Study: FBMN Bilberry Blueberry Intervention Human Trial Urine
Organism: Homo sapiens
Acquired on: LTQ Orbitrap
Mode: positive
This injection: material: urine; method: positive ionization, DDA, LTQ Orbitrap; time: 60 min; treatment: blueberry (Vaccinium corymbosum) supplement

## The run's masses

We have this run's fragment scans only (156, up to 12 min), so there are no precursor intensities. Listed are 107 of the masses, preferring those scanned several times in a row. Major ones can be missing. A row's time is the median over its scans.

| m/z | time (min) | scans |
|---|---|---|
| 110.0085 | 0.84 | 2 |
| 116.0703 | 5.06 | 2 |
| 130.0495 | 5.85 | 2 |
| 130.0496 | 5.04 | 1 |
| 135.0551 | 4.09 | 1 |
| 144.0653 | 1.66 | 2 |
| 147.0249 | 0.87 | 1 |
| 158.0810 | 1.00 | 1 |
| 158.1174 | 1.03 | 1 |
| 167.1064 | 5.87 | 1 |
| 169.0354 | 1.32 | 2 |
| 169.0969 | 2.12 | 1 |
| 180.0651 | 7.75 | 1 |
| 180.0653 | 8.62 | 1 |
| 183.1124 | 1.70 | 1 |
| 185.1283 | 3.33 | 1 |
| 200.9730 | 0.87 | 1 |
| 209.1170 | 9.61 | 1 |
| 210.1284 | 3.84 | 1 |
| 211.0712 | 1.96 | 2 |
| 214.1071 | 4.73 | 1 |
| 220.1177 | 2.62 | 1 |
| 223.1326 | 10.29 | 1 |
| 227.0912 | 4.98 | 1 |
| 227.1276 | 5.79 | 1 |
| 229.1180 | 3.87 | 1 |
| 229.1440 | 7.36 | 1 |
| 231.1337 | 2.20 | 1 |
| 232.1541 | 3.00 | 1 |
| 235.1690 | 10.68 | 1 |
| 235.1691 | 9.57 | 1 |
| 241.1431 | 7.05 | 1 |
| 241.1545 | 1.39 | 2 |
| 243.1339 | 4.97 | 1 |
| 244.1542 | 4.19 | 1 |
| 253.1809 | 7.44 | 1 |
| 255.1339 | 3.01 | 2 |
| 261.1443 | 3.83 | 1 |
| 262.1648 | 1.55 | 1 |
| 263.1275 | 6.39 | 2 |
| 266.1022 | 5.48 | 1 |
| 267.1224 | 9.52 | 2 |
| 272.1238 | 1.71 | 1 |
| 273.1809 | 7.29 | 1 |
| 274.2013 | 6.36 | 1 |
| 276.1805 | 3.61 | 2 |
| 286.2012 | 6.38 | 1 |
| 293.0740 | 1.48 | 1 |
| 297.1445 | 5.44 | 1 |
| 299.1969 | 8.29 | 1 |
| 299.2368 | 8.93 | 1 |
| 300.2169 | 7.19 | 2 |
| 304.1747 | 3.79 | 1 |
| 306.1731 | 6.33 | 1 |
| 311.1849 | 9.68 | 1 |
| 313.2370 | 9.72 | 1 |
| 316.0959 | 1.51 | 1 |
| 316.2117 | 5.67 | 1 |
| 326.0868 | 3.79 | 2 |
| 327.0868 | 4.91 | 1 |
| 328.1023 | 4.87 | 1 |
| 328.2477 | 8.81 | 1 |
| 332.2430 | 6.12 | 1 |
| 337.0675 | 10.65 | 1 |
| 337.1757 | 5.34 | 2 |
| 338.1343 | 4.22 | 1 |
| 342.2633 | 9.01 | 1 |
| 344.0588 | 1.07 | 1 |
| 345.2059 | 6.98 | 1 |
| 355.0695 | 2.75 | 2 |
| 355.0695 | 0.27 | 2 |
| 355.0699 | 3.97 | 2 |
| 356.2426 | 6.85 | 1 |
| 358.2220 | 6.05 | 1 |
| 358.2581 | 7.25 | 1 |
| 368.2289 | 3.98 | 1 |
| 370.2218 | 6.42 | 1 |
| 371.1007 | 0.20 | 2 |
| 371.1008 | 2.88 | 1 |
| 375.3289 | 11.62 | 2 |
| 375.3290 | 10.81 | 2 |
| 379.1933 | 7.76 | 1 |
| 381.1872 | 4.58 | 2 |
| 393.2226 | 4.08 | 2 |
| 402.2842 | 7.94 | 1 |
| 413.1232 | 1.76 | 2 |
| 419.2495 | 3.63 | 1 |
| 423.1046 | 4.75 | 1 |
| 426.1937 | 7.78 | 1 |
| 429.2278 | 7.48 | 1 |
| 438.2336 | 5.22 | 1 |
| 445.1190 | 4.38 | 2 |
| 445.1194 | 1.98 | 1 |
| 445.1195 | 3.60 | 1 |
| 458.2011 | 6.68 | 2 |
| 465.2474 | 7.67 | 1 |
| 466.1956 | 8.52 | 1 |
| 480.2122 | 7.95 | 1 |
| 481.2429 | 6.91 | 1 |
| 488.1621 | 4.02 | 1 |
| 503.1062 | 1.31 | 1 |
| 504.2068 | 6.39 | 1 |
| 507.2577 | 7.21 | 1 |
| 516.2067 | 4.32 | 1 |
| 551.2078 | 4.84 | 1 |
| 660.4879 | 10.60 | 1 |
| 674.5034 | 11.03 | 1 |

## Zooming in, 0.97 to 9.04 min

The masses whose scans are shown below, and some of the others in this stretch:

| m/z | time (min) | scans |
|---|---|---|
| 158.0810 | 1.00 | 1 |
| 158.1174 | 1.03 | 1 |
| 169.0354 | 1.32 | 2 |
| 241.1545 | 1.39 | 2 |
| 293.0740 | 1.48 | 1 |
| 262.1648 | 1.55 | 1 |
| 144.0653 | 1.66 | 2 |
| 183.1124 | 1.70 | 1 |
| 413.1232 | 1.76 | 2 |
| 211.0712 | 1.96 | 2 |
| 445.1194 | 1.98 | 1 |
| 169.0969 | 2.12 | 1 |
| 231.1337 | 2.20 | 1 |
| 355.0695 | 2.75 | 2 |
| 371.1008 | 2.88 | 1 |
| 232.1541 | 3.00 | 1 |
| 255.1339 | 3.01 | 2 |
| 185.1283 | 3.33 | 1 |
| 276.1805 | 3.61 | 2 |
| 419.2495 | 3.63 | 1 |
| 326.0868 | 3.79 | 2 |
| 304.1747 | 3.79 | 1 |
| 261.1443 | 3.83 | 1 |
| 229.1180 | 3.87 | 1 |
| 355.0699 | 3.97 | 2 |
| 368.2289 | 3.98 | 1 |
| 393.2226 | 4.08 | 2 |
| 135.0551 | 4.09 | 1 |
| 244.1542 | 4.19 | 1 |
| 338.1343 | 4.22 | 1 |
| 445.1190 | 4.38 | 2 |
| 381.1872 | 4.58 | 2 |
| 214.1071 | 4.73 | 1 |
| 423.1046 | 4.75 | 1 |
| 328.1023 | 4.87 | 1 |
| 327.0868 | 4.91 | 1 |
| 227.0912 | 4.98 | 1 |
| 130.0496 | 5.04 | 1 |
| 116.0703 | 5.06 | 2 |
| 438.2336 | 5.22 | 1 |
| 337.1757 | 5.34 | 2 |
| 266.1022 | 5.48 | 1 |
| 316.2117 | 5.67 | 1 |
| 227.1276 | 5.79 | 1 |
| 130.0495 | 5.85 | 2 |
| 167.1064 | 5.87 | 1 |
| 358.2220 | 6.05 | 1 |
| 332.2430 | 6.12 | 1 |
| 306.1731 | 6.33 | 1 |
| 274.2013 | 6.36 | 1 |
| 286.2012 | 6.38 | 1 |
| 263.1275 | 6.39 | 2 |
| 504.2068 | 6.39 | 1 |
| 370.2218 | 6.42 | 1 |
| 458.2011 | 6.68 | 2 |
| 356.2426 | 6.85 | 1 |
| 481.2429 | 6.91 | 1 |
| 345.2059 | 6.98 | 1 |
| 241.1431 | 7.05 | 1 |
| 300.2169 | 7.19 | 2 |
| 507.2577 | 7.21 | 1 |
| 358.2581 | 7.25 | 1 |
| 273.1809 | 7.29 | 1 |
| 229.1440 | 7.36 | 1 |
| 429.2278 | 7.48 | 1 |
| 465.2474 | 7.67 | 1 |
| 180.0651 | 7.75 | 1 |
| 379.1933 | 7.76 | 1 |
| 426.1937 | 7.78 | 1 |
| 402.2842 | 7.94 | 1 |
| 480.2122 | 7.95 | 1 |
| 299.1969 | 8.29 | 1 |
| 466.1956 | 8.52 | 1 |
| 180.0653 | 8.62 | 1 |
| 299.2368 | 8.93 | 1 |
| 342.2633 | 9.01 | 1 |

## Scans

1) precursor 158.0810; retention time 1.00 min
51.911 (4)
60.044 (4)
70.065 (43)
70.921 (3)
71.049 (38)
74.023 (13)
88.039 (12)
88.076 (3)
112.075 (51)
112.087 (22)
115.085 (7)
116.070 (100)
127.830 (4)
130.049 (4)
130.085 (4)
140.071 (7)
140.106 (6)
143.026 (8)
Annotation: Ion formula C7H12NO3+; adduct and structure open. (p = 1.00).
Peaks:
  m/z 70.065 C4H8N+ (loss of C3H4O3)
  m/z 71.049 C4H7O+ (loss of C3H5NO2)
  m/z 74.023 C2H4NO2+ (loss of C5H8O)
  m/z 88.039 C3H6NO2+ (loss of C4H6O)
  m/z 112.075 C6H10NO+ (loss of CH2O2)
  m/z 116.070 C5H10NO2+ (loss of C2H2O)
  m/z 140.071 C7H10NO2+ (loss of H2O)

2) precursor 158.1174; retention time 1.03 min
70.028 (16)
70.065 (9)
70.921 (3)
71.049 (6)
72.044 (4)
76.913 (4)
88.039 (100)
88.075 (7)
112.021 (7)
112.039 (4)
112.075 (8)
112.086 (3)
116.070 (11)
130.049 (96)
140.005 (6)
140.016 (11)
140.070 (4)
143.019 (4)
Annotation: Ion C8H16NO2+, likely [M+H]+ of C8H15NO2; structure open. (p = 0.83).
Peaks:
  m/z 70.028 C3H4NO+ (loss of C5H12O)
  m/z 70.065 C4H8N+ (loss of C4H8O2)
  m/z 71.049 C4H7O+ (loss of C4H9NO)
  m/z 88.039 C3H6NO2+ (loss of C5H10)
  m/z 88.075 C4H10NO+ (loss of C4H6O)
  m/z 112.075 C6H10NO+ (loss of C2H6O)
  m/z 116.070 C5H10NO2+ (loss of C3H6)

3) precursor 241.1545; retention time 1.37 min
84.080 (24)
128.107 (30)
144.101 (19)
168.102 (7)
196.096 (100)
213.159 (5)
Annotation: Ion formula C12H21N2O3+; adduct and structure open. (p = 0.95).
Peaks:
  m/z 84.080 C5H10N+ (loss of C7H11NO3)
  m/z 128.107 C7H14NO+ (loss of C5H7NO2)
  m/z 144.101 C7H14NO2+ (loss of C5H7NO)
  m/z 168.102 C9H14NO2+ (loss of C3H7NO)
  m/z 196.096 C10H14NO3+ (loss of C2H7N)
  m/z 213.159 C11H21N2O2+ (loss of CO)

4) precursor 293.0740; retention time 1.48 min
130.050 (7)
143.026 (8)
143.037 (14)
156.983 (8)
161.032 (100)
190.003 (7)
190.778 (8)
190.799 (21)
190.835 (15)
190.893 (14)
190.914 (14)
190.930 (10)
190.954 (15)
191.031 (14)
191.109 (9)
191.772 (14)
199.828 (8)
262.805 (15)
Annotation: Tentative composition C11H14N2NaO6+. Another ion of the same compound would help confirm this.

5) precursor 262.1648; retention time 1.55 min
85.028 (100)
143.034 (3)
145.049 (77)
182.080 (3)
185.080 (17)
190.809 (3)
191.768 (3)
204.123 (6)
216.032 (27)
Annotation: [M+H]+ of CAR 5:0;O, C12H23NO5 (rule-based lipid annotation).
Peaks:
  m/z 85.028 C4H5O2+ (loss of C8H19NO3)
  m/z 145.049 C6H9O4+ (loss of C6H15NO)
  m/z 185.080 C9H13O4+
  m/z 204.123 C9H18NO4+ (loss of C3H6O)

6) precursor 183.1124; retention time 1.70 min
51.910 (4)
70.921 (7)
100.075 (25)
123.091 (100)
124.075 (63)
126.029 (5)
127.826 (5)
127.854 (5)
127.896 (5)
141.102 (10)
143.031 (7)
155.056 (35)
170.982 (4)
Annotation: Ion formula C9H15N2O2+; adduct and structure open. (p = 0.97).
Peaks:
  m/z 100.075 C5H10NO+ (loss of C4H5NO)
  m/z 123.091 C7H11N2+ (loss of C2H4O2)
  m/z 124.075 C7H10NO+ (loss of C2H5NO)
  m/z 141.102 C7H13N2O+ (loss of C2H2O)

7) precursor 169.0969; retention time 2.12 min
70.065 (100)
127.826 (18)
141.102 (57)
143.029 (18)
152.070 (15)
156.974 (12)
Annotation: Tentatively Cyclo(-Ala-Pro), CC1N=C(O)C2CCCN2C1=O (C8H12N2O2, [M+H]+). (p = 0.55).
Chance of each structure for C8H12N2O2 [M+H]+:
  Cyclo(-Ala-Pro), CC1N=C(O)C2CCCN2C1=O 55%
  other 45%
Peaks:
  m/z 70.065 C4H8N+ (loss of C4H5NO2)
  m/z 141.102 C7H13N2O+ (loss of CO)
  m/z 152.070 C8H10NO2+ (loss of NH3)

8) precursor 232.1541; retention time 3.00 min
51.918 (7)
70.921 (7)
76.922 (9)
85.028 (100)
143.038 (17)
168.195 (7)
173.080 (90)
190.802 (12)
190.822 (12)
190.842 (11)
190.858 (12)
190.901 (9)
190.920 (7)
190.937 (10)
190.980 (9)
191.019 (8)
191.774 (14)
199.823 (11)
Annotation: Ion formula C11H22NO4+; adduct and structure open. (p = 0.99).
Peaks:
  m/z 85.028 C4H5O2+ (loss of C7H17NO2)
  m/z 173.080 C8H13O4+ (loss of C3H9N)

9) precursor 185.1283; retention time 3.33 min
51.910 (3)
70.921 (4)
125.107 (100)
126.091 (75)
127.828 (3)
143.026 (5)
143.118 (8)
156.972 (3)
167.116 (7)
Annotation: Ion formula C9H17N2O2+; adduct and structure open. (p = 0.99).
Peaks:
  m/z 125.107 C7H13N2+ (loss of C2H4O2)
  m/z 126.091 C7H12NO+ (loss of C2H5NO)
  m/z 143.118 C7H15N2O+ (loss of C2H2O)

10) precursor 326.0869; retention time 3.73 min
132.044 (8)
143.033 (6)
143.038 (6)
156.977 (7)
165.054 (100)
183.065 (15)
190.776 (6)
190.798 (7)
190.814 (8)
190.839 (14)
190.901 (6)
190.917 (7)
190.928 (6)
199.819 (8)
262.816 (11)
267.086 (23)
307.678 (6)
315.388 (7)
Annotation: Tentative composition C14H16NO8+. (p = 0.82).
Peaks:
  m/z 132.044 C8H6NO+ (loss of C6H10O7)
  m/z 165.054 C9H9O3+ (loss of C5H7NO5)
  m/z 183.065 C9H11O4+ (loss of C5H5NO4)
  m/z 267.086 C13H15O6+ (loss of CHNO2)

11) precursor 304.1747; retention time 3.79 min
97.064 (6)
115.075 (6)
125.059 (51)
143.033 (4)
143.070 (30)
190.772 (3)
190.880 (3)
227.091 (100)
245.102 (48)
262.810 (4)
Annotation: Ion formula C14H26NO6+; adduct and structure open. (p = 1.00).
Peaks:
  m/z 97.064 C6H9O+
  m/z 115.075 C6H11O2+ (loss of C8H15NO4)
  m/z 125.059 C7H9O2+ (loss of C7H17NO4)
  m/z 143.070 C7H11O3+ (loss of C7H15NO3)
  m/z 227.091 C11H15O5+
  m/z 245.102 C11H17O6+ (loss of C3H9N)

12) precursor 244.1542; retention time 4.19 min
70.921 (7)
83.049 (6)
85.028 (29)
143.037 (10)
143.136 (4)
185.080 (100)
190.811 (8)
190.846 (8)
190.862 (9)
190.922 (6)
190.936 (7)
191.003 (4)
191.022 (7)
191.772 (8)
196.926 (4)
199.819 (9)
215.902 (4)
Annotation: Ion formula C12H22NO4+; adduct and structure open. (p = 0.99).
Peaks:
  m/z 83.049 C5H7O+ (loss of C7H15NO3)
  m/z 85.028 C4H5O2+ (loss of C8H17NO2)
  m/z 185.080 C9H13O4+ (loss of C3H9N)

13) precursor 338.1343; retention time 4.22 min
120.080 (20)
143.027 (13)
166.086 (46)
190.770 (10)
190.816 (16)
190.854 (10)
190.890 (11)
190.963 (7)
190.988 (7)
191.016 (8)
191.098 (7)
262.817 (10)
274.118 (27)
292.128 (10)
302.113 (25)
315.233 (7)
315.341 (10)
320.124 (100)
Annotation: Ion formula C15H20N3O6+; adduct and structure open. (p = 0.96).
Chance of each structure for C15H19N3O6 [M+H]+:
  Asp-Gly-Phe, NC(CC(=O)O)C(=O)NCC(=O)NC(Cc1ccccc1)C(=O)O 9%
  Gly-Asp-Phe, NCC(=O)NC(CC(=O)O)C(=O)NC(Cc1ccccc1)C(=O)O 7%
  other 84%
Peaks:
  m/z 120.080 C8H10N+
  m/z 166.086 C9H12NO2+ (loss of C6H8N2O4)
  m/z 274.118 C14H16N3O3+ (loss of CH2O2 + H2O)
  m/z 292.128 C14H18N3O4+ (loss of CH2O2)
  m/z 302.113 C15H16N3O4+ (loss of 2 H2O)
  m/z 320.124 C15H18N3O5+ (loss of H2O)

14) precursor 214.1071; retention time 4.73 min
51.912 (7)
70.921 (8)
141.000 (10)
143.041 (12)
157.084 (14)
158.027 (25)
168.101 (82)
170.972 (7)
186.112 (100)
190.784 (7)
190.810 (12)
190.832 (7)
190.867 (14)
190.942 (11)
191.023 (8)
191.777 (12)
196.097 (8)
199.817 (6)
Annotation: Ion formula C10H16NO4+; adduct and structure open. (p = 1.00).
Peaks:
  m/z 168.101 C9H14NO2+ (loss of CH2O2)
  m/z 186.112 C9H16NO3+ (loss of CO)
  m/z 196.097 C10H14NO3+ (loss of H2O)

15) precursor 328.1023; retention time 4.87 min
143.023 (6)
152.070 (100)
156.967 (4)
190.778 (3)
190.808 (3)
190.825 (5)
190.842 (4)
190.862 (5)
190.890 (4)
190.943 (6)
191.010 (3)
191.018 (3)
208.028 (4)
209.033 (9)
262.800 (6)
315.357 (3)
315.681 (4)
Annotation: [M+H]+ of C14H17NO8; a weak lead is Acetaminophen glucuronide, CC(=O)Nc1ccc(OC2OC(C(=O)O)C(O)C(O)C2O)cc1 or something close to it. (p = 0.63). Class: Organooxygen compounds.
Chance of each structure for C14H17NO8 [M+H]+:
  Acetaminophen glucuronide, CC(=O)Nc1ccc(OC2OC(C(=O)O)C(O)C(O)C2O)cc1 43%
  other 57%
Peaks:
  m/z 152.070 C8H10NO2+ (loss of C6H8O6)

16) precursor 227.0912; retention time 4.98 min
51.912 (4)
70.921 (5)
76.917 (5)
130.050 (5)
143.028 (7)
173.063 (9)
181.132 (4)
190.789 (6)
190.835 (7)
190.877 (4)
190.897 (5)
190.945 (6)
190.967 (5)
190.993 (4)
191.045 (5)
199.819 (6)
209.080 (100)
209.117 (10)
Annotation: Ion C11H15O5+, likely [M+H]+ of C11H14O5; structure open. (p = 0.72).
Peaks:
  m/z 209.080 C11H13O4+ (loss of H2O)

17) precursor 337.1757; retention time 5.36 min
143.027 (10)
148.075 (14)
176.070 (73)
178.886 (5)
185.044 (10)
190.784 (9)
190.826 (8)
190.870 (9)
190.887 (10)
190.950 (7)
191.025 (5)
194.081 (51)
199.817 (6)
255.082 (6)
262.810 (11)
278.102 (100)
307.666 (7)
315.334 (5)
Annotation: Tentative composition C17H25N2O5+. Another ion of the same compound would help confirm this. (p = 0.53).
Peaks:
  m/z 148.075 C9H10NO+ (loss of C8H15NO4)
  m/z 176.070 C10H10NO2+ (loss of C7H15NO3)
  m/z 185.044 C8H9O5+ (loss of C9H16N2)
  m/z 194.081 C10H12NO3+ (loss of C7H13NO2)
  m/z 278.102 C14H16NO5+ (loss of C3H9N)

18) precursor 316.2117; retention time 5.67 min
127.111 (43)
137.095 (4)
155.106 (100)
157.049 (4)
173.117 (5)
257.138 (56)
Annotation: Ion formula C16H30NO5+; adduct and structure open. (p = 0.99).
Peaks:
  m/z 127.111 C8H15O+ (loss of C8H15NO4)
  m/z 155.106 C9H15O2+ (loss of C7H15NO3)
  m/z 157.049 C7H9O4+ (loss of C9H21NO)
  m/z 173.117 C9H17O3+ (loss of C7H13NO2)
  m/z 257.138 C13H21O5+ (loss of C3H9N)

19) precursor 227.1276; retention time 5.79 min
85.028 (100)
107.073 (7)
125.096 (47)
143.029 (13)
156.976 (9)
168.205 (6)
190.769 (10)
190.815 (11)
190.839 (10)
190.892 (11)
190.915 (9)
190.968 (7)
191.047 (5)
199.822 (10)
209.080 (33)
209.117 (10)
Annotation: Ion formula C12H19O4+; adduct and structure open. (p = 0.96).
Peaks:
  m/z 85.028 C4H5O2+ (loss of C8H14O2)
  m/z 125.096 C8H13O+ (loss of C4H6O3)
  m/z 209.117 C12H17O3+ (loss of H2O)

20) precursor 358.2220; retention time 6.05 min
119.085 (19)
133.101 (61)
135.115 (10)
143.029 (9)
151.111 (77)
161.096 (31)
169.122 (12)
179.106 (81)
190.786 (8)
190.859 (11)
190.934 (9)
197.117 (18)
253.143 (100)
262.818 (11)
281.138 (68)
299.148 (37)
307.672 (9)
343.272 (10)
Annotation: Ion formula C18H32NO6+; adduct and structure open. (p = 0.99).
Peaks:
  m/z 119.085 C9H11+
  m/z 133.101 C10H13+
  m/z 151.111 C10H15O+
  m/z 161.096 C11H13O+
  m/z 169.122 C10H17O2+ (loss of C8H15NO4)
  m/z 179.106 C11H15O2+ (loss of C7H17NO4)
  m/z 197.117 C11H17O3+ (loss of C7H15NO3)
  m/z 253.143 C14H21O4+ (loss of C4H11NO2)
  m/z 281.138 C15H21O5+
  m/z 299.148 C15H23O6+ (loss of C3H9N)

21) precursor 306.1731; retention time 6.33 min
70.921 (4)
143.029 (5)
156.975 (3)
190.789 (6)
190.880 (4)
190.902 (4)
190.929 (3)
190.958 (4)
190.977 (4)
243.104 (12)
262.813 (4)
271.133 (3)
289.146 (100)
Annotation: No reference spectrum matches. Formula candidates: C14H28NO4S+ 0.52; C17H25ClN3+ 0.13. Under C14H28NO4S+: fragments: 289.146 C14H25O4S+, 243.104 C12H19O3S+. Precursor loses NH3 to 289.146.

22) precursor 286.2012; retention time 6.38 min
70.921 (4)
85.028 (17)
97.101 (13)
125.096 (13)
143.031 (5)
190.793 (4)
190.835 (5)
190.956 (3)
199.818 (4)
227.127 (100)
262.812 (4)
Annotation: Ion formula C15H28NO4+; adduct and structure open. (p = 1.00).
Peaks:
  m/z 85.028 C4H5O2+
  m/z 97.101 C7H13+ (loss of C8H15NO4)
  m/z 125.096 C8H13O+ (loss of C7H15NO3)
  m/z 227.127 C12H19O4+ (loss of C3H9N)

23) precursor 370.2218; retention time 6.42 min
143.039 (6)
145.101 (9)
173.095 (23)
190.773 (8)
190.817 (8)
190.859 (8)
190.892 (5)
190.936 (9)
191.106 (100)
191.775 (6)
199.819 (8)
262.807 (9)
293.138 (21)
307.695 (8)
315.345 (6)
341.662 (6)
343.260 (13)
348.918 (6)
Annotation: Ion formula C19H32NO6+; adduct and structure open. (p = 0.93).
Peaks:
  m/z 145.101 C11H13+
  m/z 173.095 C12H13O+
  m/z 191.106 C12H15O2+ (loss of C7H17NO4)
  m/z 293.138 C16H21O5+

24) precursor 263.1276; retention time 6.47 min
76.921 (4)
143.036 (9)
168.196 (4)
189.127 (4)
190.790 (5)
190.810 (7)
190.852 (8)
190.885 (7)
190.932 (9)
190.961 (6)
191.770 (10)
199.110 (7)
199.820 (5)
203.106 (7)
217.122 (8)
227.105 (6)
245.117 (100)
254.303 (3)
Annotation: Ion C15H19O4+, likely [M+H]+ of C15H18O4; structure open. (p = 0.73).
Peaks:
  m/z 199.110 C14H15O+ (loss of CH2O2 + H2O)
  m/z 203.106 C13H15O2+ (loss of C2H4O2)
  m/z 217.122 C14H17O2+ (loss of CH2O2)
  m/z 227.105 C15H15O2+ (loss of 2 H2O)
  m/z 245.117 C15H17O3+ (loss of H2O)

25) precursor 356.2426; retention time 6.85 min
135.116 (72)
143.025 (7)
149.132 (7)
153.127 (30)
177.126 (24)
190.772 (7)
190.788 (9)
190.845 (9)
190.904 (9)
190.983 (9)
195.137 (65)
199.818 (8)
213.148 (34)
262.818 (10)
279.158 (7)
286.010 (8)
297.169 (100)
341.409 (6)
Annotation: Ion formula C19H34NO5+; adduct and structure open. (p = 1.00).
Peaks:
  m/z 135.116 C10H15+
  m/z 149.132 C11H17+
  m/z 153.127 C10H17O+
  m/z 177.126 C12H17O+ (loss of C7H17NO4)
  m/z 195.137 C12H19O2+ (loss of C7H15NO3)
  m/z 213.148 C12H21O3+ (loss of C7H13NO2)
  m/z 279.158 C16H23O4+
  m/z 297.169 C16H25O5+ (loss of C3H9N)

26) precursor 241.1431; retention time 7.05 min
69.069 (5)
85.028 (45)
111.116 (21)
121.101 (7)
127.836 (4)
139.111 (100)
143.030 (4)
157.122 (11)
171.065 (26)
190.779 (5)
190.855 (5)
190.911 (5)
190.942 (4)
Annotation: Ion formula C13H21O4+; adduct and structure open. (p = 0.98).
Peaks:
  m/z 69.069 C5H9+ (loss of C8H12O4)
  m/z 85.028 C4H5O2+ (loss of C9H16O2)
  m/z 111.116 C8H15+ (loss of C5H6O4)
  m/z 121.101 C9H13+ (loss of C4H8O4)
  m/z 139.111 C9H15O+ (loss of C4H6O3)
  m/z 157.122 C9H17O2+ (loss of C4H4O2)
  m/z 171.065 C8H11O4+ (loss of C5H10)

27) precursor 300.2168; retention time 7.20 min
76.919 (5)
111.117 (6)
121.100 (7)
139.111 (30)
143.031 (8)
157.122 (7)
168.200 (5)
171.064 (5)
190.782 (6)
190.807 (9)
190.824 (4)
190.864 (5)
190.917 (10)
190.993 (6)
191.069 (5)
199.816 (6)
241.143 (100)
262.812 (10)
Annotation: Ion formula C16H30NO4+; adduct and structure open. (p = 0.98).
Peaks:
  m/z 111.117 C8H15+ (loss of C8H15NO4)
  m/z 121.100 C9H13+ (loss of C7H17NO4)
  m/z 139.111 C9H15O+ (loss of C7H15NO3)
  m/z 157.122 C9H17O2+ (loss of C7H13NO2)
  m/z 171.064 C8H11O4+ (loss of C8H19N)
  m/z 241.143 C13H21O4+ (loss of C3H9N)

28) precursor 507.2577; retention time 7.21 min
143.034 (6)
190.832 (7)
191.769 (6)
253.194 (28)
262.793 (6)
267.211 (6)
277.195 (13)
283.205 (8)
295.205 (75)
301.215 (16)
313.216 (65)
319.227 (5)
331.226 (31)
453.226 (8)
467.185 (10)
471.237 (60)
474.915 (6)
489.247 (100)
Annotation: Tentative composition C27H39O9+. (p = 0.67).
Peaks:
  m/z 253.194 C19H25+
  m/z 267.211 C20H27+
  m/z 277.195 C21H25+
  m/z 283.205 C20H27O+
  m/z 295.205 C21H27O+
  m/z 301.215 C20H29O2+
  m/z 313.216 C21H29O2+ (loss of C6H10O7)
  m/z 319.227 C20H31O3+ (loss of C7H8O6)
  m/z 331.226 C21H31O3+ (loss of C6H8O6)
  m/z 453.226 C27H33O6+ (loss of 3 H2O)
  m/z 471.237 C27H35O7+ (loss of 2 H2O)
  m/z 489.247 C27H37O8+ (loss of H2O)

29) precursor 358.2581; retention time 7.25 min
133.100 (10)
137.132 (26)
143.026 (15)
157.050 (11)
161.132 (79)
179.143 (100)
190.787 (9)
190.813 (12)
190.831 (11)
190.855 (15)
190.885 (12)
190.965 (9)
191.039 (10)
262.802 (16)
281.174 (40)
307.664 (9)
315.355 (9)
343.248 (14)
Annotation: Ion formula C19H36NO5+; adduct and structure open. (p = 0.92).
Peaks:
  m/z 133.100 C10H13+
  m/z 137.132 C10H17+
  m/z 157.050 C7H9O4+
  m/z 161.132 C12H17+
  m/z 179.143 C12H19O+ (loss of C7H17NO4)
  m/z 281.174 C16H25O4+

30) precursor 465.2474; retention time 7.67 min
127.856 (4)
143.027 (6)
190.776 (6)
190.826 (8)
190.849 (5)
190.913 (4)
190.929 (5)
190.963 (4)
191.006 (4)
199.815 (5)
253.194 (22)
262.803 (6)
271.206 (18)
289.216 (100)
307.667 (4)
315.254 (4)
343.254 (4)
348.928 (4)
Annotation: Ion C25H37O8+, likely [M+H]+ of C25H36O8; structure open. (p = 0.82).
Peaks:
  m/z 253.194 C19H25+
  m/z 271.206 C19H27O+ (loss of C6H10O7)
  m/z 289.216 C19H29O2+ (loss of C6H8O6)

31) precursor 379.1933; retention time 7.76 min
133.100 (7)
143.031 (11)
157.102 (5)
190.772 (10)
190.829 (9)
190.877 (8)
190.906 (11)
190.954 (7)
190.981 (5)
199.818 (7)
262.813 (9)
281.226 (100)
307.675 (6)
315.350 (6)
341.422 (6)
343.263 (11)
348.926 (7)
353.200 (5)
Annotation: Tentative composition C21H31O4S+. (p = 0.73).
Peaks:
  m/z 157.102 C12H13+
  m/z 281.226 C21H29+ (loss of H2O4S)

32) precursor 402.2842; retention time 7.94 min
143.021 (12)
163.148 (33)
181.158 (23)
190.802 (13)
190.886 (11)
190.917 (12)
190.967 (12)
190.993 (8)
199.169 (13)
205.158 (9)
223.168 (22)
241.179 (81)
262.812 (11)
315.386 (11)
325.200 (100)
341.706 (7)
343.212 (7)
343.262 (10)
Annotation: Ion formula C21H40NO6+; adduct and structure open. (p = 1.00). Class: Fatty Acyls.
Peaks:
  m/z 163.148 C12H19+
  m/z 181.158 C12H21O+
  m/z 199.169 C12H23O2+
  m/z 205.158 C14H21O+
  m/z 223.168 C14H23O2+ (loss of C7H17NO4)
  m/z 241.179 C14H25O3+ (loss of C7H15NO3)
  m/z 325.200 C18H29O5+
  m/z 343.212 C18H31O6+ (loss of C3H9N)

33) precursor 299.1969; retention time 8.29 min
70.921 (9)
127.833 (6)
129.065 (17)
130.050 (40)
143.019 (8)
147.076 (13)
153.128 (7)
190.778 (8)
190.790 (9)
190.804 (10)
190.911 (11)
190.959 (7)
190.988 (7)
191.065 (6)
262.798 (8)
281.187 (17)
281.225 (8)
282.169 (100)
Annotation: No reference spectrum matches. No confident formula. Precursor loses NH3 to 282.169, H2O to 281.187.

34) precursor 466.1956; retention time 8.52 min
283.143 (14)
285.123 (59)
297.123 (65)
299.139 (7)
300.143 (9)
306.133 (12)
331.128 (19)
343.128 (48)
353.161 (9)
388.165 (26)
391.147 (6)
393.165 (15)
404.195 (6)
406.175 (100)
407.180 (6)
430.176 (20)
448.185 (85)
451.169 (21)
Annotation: Ion C25H28N3O6+, likely [M+H]+ of C25H27N3O6; structure open. (p = 0.94). Class: Tetrapyrroles and derivatives.
Chance of each structure for C25H27N3O6 [M+H]+:
  Uroerythrin, C=CC1=C(C)C(=O)N=C1C=c1[nH]c(=Cc2[nH]c(O)c(C)c2CCC(=O)O)c(CCC(=O)O)c1C 25%
  C=CC1=C(C)C(=Cc2[nH]c(C=C3NC(=O)C(C)=C3CCC(=O)O)c(CCC(=O)O)c2C)NC1=O 23%
  other 52%
Peaks:
  m/z 283.143 C17H19N2O2+ (loss of C8H9NO4)
  m/z 285.123 C16H17N2O3+ (loss of C9H11NO3)
  m/z 297.123 C17H17N2O3+ (loss of C8H11NO3)
  m/z 299.139 C17H19N2O3+ (loss of C8H9NO3)
  m/z 300.143 C14H22NO6+ (loss of C11H6N2)
  m/z 306.133 C16H20NO5+ (loss of C9H8N2O)
  m/z 331.128 C17H19N2O5+ (loss of C8H9NO)
  m/z 343.128 C18H19N2O5+ (loss of C7H9NO)
  m/z 388.165 C23H22N3O3+ (loss of C2H6O3)
  m/z 404.195 C24H26N3O3+ (loss of CH2O3)
  m/z 406.175 C23H24N3O4+ (loss of C2H4O2)
  m/z 430.176 C25H24N3O4+ (loss of 2 H2O)
  m/z 448.185 C25H26N3O5+ (loss of H2O)

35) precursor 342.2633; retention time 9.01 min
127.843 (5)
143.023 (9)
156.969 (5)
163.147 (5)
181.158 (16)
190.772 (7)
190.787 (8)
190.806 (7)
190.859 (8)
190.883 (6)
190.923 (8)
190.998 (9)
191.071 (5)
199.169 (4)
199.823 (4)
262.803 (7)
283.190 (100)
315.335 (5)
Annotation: Ion formula C19H36NO4+; adduct and structure open. (p = 0.96). Class: Fatty Acyls.
Peaks:
  m/z 163.147 C12H19+ (loss of C7H17NO4)
  m/z 181.158 C12H21O+ (loss of C7H15NO3)
  m/z 199.169 C12H23O2+ (loss of C7H13NO2)
  m/z 283.190 C16H27O4+ (loss of C3H9N)

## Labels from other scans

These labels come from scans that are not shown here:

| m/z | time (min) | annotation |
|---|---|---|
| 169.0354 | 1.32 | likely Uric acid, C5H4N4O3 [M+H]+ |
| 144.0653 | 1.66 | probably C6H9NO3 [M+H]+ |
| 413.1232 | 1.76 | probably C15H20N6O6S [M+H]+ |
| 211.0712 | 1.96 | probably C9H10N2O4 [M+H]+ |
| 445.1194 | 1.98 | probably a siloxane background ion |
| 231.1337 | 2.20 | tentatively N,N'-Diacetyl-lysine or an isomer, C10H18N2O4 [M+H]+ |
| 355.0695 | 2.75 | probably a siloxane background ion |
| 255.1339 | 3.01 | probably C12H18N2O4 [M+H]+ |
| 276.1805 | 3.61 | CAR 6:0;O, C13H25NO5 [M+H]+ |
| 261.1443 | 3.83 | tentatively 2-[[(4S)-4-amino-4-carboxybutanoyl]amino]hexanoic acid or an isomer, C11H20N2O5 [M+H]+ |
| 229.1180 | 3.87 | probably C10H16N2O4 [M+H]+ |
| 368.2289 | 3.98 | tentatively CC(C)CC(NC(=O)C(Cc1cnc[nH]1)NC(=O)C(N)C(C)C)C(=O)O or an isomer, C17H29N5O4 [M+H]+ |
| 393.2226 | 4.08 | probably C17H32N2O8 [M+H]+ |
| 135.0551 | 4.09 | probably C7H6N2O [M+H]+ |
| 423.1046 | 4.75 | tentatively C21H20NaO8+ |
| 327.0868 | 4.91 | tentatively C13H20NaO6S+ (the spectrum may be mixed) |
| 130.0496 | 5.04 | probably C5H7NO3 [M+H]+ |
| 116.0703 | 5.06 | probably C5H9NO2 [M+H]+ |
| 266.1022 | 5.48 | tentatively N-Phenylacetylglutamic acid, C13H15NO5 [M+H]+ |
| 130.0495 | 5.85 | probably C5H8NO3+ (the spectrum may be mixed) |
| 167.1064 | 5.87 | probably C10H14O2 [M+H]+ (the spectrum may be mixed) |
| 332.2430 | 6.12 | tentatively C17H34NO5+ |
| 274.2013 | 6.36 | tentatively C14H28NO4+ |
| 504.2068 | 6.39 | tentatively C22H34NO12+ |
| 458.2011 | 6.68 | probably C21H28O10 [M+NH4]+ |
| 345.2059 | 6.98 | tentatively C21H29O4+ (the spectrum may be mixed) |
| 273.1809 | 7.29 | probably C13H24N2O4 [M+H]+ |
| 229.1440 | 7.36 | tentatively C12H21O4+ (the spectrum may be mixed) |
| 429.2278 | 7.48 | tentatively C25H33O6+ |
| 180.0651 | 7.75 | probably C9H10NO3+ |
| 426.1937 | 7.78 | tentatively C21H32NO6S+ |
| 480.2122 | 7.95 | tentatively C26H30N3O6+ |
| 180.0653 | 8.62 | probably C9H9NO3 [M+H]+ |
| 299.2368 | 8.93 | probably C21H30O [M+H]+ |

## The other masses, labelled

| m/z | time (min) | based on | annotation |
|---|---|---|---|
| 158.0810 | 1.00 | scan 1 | C7H12NO3+ |
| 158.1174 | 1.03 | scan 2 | probably C8H15NO2 [M+H]+ |
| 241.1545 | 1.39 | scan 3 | C12H21N2O3+ |
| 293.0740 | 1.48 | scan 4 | tentatively C11H14N2NaO6+ |
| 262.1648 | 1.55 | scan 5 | CAR 5:0;O, C12H23NO5 [M+H]+ |
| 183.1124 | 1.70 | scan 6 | C9H15N2O2+ |
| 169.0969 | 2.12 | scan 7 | tentatively Cyclo(-Ala-Pro), C8H12N2O2 [M+H]+ |
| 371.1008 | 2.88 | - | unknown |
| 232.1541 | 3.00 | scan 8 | C11H22NO4+ |
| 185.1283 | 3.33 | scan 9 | C9H17N2O2+ |
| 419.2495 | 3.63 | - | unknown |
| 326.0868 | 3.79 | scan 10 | tentatively C14H16NO8+ |
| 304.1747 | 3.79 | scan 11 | C14H26NO6+ |
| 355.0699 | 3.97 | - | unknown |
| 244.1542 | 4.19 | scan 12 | C12H22NO4+ |
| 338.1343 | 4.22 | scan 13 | C15H20N3O6+ |
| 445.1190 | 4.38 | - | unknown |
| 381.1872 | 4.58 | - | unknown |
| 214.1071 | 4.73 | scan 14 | C10H16NO4+ |
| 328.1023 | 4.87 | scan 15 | tentatively Acetaminophen glucuronide or an isomer, C14H17NO8 [M+H]+ |
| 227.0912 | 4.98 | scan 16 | probably C11H14O5 [M+H]+ |
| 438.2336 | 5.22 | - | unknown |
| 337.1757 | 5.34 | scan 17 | tentatively C17H25N2O5+ |
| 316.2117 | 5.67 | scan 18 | C16H30NO5+ |
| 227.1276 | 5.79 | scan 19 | C12H19O4+ |
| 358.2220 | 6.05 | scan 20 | C18H32NO6+ |
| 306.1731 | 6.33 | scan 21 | unknown |
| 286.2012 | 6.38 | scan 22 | C15H28NO4+ |
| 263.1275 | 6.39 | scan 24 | probably C15H18O4 [M+H]+ |
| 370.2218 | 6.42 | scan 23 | C19H32NO6+ |
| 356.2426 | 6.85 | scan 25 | C19H34NO5+ |
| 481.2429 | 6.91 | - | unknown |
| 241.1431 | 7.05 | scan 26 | C13H21O4+ |
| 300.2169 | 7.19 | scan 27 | C16H30NO4+ |
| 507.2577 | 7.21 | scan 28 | tentatively C27H39O9+ |
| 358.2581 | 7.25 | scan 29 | C19H36NO5+ |
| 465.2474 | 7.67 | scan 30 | probably C25H36O8 [M+H]+ |
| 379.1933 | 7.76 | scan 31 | tentatively C21H31O4S+ |
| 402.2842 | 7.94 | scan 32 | C21H40NO6+ |
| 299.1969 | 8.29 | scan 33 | unknown |
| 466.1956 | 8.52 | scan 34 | probably C25H27N3O6 [M+H]+ |
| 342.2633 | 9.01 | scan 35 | C19H36NO4+ |